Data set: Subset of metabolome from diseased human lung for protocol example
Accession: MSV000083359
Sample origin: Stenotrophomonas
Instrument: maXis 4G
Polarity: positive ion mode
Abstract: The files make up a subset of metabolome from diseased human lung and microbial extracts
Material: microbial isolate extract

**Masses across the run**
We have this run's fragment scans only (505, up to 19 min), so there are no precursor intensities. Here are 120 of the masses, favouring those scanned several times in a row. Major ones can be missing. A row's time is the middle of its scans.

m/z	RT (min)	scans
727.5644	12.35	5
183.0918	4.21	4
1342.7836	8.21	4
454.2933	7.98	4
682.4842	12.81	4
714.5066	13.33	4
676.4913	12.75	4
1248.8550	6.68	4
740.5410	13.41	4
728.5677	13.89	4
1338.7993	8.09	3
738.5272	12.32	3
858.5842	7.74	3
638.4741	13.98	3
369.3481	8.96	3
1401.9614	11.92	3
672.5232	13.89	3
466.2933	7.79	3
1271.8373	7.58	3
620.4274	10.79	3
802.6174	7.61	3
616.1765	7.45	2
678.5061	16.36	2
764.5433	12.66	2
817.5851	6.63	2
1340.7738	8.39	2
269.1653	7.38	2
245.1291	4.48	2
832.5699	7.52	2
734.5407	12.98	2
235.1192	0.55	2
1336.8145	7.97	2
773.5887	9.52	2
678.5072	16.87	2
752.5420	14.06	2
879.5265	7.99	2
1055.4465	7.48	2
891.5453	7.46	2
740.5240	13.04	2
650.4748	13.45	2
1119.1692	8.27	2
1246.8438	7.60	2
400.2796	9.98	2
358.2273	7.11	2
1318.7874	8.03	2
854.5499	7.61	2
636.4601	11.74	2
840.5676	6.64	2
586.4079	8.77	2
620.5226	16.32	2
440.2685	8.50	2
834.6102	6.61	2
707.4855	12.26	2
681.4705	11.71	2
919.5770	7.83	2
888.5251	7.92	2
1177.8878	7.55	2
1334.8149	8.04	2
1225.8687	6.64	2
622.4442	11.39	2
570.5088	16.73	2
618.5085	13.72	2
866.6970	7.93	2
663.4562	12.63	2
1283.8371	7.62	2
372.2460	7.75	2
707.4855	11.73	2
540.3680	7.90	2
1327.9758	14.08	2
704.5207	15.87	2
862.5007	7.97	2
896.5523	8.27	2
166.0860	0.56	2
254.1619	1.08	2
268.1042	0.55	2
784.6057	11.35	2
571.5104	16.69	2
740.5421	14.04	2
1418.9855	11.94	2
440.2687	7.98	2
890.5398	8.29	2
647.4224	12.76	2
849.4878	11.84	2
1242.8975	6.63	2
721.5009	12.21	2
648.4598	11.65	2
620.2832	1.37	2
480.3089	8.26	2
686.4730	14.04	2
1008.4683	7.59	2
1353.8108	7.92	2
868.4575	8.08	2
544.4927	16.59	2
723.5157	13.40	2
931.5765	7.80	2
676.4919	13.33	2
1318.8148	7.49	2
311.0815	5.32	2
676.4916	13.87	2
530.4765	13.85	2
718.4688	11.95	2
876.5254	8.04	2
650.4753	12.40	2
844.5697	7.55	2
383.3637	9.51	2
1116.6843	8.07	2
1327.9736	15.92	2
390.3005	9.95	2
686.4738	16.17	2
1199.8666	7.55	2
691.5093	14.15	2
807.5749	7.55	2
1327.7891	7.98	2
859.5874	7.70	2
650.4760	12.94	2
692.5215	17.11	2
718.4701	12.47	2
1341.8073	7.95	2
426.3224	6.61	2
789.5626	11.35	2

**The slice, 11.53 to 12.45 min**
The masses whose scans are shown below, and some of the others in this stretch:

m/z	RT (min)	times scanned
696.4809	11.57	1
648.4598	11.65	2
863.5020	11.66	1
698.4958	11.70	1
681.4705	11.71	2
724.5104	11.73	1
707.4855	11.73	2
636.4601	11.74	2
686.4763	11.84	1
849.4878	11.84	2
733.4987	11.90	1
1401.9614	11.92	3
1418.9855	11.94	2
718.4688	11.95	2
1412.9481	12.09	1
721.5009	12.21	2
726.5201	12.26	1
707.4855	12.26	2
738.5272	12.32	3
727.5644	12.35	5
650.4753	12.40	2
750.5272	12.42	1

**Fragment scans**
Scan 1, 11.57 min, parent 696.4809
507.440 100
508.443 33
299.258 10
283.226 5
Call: C35H71NO10P+; most likely C35H67O10P as [M+NH4]+. No structure assigned.
Assigned peaks: 507.440: C32H59O4+; 299.258: C18H35O3+; 283.226: C17H31O3+

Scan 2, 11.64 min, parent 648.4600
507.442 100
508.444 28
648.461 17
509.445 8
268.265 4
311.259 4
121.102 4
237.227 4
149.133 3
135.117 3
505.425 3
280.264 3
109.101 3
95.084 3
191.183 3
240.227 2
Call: Lipid: PE 29:1 (C34H66NO8P, [M+H]+).
Assigned peaks: 648.461: precursor; 507.442: C32H59O4+; 311.259: C19H35O3+; 268.265: C17H34NO+

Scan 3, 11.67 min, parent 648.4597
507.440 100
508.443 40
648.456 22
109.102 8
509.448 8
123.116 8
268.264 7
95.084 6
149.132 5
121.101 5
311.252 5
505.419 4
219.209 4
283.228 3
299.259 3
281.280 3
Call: Fragments are those of a phosphatidylethanolamine. Mass fits PE 29:1, C34H66NO8P, as [M+H]+.
Assigned peaks: 648.456: precursor; 507.440: C32H59O4+; 268.264: C17H34NO+; 149.132: C11H17+; 121.101: C9H13+; 109.102: C8H13+

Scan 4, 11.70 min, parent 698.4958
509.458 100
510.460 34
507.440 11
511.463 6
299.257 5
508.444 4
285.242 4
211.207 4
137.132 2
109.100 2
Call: PG 29:0, C35H69O10P, [M+NH4]+; phosphatidylglycerol (or its isomer BMP) by its class-specific fragments.
Assigned peaks: 509.458: C32H61O4+; 507.440: C32H59O4+; 299.257: C18H35O3+

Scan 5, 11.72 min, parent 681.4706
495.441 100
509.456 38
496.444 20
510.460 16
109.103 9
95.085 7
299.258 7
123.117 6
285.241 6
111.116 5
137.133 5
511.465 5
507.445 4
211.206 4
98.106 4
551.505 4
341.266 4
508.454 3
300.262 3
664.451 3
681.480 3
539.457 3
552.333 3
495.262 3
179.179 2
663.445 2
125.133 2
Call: Comes out with scan 4, and the two masses fit one molecule, C35H69O10P, as [M+NH4]+ there and [M+H]+ here. The ion is then C35H70O10P+.
Assigned peaks: 509.456: C32H61O4+; 495.441: C31H59O4+; 299.258: C18H35O3+; 211.206: C14H27O+; 137.133: C10H17+; 123.117: C9H15+; 95.085: C7H11+

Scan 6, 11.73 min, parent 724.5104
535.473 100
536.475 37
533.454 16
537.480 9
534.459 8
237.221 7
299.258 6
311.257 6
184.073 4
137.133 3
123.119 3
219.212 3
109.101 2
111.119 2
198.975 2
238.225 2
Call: [M+NH4]+ of PG 31:1, C37H71O10P (rule-based lipid annotation).
Assigned peaks: 535.473: C34H63O4+; 533.454: C34H61O4+; 311.257: C19H35O3+; 299.258: C18H35O3+; 237.221: C16H29O+

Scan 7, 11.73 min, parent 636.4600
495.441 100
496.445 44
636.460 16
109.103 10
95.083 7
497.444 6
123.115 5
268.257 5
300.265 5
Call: [M+H]+ of PE 28:0, C33H66NO8P (rule-based lipid annotation).
Assigned peaks: 636.460: precursor; 495.441: C31H59O4+

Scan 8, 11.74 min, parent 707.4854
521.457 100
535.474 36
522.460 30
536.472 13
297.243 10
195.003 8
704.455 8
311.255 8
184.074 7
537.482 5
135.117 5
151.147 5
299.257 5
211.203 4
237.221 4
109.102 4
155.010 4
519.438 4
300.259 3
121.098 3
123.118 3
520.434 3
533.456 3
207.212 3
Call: Ion formula probably C37H72O10P+.
Assigned peaks: 535.474: C34H63O4+; 521.457: C33H61O4+; 299.257: C18H35O3+; 297.243: C18H33O3+; 135.117: C10H15+

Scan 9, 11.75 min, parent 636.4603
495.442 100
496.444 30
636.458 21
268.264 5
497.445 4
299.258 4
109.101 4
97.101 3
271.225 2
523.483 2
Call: Level 3: PE 28:0 | C33H66NO8P | [M+H]+.
Assigned peaks: 636.458: precursor; 495.442: C31H59O4+; 268.264: C17H34NO+

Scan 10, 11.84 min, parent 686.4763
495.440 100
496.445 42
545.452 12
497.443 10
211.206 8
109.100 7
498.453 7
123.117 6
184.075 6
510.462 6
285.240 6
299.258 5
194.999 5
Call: Ion formula probably C37H69NO8P+.
Assigned peaks: 498.453: C30H60NO4+; 495.440: C31H59O4+; 299.258: C18H35O3+; 211.206: C14H27O+; 184.075: C12H10NO+; 123.117: C9H15+

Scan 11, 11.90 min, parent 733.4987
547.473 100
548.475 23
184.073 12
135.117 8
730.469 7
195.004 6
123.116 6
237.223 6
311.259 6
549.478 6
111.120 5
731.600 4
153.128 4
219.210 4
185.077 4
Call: Small ions: 135.117 C10H15+, 123.116 C9H15+. No formula scored well. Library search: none.

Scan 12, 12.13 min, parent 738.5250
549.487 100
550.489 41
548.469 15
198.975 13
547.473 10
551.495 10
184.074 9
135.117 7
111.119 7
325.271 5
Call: Fragments are those of a phosphatidylglycerol (or its isomer BMP). Mass fits PG 32:1, C38H73O10P, as [M+NH4]+.
Assigned peaks: 549.487: C35H65O4+; 547.473: C35H63O4+; 135.117: C10H15+

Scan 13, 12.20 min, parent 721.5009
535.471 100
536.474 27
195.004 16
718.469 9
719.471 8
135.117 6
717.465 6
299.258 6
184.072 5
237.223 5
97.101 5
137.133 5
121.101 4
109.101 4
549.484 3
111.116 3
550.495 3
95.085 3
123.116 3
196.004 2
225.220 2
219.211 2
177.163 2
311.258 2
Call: C38H74O10P+; most likely C38H73O10P as [M+H]+. No structure assigned.
Assigned peaks: 535.471: C34H63O4+; 299.258: C18H35O3+; 137.133: C10H17+; 135.117: C10H15+; 121.101: C9H13+; 97.101: C7H13+

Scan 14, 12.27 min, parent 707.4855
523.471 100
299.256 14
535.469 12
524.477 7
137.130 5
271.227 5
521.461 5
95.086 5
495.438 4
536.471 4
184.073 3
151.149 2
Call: Ion formula probably C37H72O10P+.
Assigned peaks: 523.471: C33H63O4+; 271.227: C16H31O3+; 95.086: C7H11+

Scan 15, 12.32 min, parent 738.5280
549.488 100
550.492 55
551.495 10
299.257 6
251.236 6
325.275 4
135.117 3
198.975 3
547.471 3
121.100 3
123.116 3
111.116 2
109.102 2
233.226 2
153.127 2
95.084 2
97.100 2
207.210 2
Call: Fragments are those of a phosphatidylglycerol (or its isomer BMP). Mass fits PG 32:1, C38H73O10P, as [M+NH4]+.
Assigned peaks: 549.488: C35H65O4+; 325.275: C20H37O3+; 299.257: C18H35O3+

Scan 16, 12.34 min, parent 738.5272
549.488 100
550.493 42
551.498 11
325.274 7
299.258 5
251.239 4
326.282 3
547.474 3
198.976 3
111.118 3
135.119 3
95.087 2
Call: phosphatidylglycerol (or its isomer BMP); PG 32:1; C38H73O10P; [M+NH4]+.
Assigned peaks: 549.488: C35H65O4+; 325.274: C20H37O3+; 299.258: C18H35O3+

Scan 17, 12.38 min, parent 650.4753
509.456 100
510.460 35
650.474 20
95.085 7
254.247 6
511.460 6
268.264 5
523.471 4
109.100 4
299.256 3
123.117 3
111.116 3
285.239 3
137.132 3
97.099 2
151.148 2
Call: phosphatidylethanolamine; PE 29:0; C34H68NO8P; [M+H]+.
Assigned peaks: 650.474: precursor; 523.471: C33H63O4+; 509.456: C32H61O4+; 268.264: C17H34NO+; 254.247: C16H32NO+; 95.085: C7H11+

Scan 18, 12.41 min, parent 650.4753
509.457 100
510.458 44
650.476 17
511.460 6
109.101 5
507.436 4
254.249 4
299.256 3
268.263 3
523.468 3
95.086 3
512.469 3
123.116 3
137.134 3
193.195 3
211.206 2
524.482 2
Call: [M+H]+ of PE 29:0, C34H68NO8P (rule-based lipid annotation).
Assigned peaks: 650.476: precursor; 509.457: C32H61O4+; 109.101: C8H13+

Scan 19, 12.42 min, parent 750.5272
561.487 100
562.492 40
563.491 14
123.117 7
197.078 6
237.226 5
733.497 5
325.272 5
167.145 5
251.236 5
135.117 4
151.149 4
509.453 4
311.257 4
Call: Fragments are those of a phosphatidylglycerol (or its isomer BMP). Mass fits PG 33:2, C39H73O10P, as [M+NH4]+.
Assigned peaks: 561.487: C36H65O4+; 251.236: C17H31O+; 151.149: C11H19+; 135.117: C10H15+; 123.117: C9H15+

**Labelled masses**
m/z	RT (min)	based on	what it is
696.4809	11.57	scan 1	probably C35H67O10P [M+NH4]+
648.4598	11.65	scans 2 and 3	PE 29:1, C34H66NO8P [M+H]+
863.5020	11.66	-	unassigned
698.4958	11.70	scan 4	PG 29:0 or its isomer BMP, C35H69O10P [M+NH4]+
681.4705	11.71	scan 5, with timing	probably [M+H]+ of the molecule that gives 698.4958 (PG 29:0 or its isomer BMP)
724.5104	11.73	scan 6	PG 31:1 or its isomer BMP, C37H71O10P [M+NH4]+
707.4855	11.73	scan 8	tentatively C37H72O10P+
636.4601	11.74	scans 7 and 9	PE 28:0, C33H66NO8P [M+H]+
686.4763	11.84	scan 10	tentatively C37H69NO8P+
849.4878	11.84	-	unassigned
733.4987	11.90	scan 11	unassigned
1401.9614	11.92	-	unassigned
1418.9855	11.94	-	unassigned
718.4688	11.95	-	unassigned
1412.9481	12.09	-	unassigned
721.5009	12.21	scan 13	probably C38H73O10P [M+H]+
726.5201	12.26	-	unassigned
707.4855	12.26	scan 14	tentatively C37H72O10P+
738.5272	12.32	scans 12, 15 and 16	PG 32:1 or its isomer BMP, C38H73O10P [M+NH4]+
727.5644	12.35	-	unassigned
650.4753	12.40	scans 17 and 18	PE 29:0, C34H68NO8P [M+H]+
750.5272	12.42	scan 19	PG 33:2 or its isomer BMP, C39H73O10P [M+NH4]+

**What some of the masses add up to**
- At 11.70 min, 2 masses probably come from one molecule, PG 29:0 or its isomer BMP (C35H69O10P): 698.4958 [M+NH4]+ and 681.4705 [M+H]+.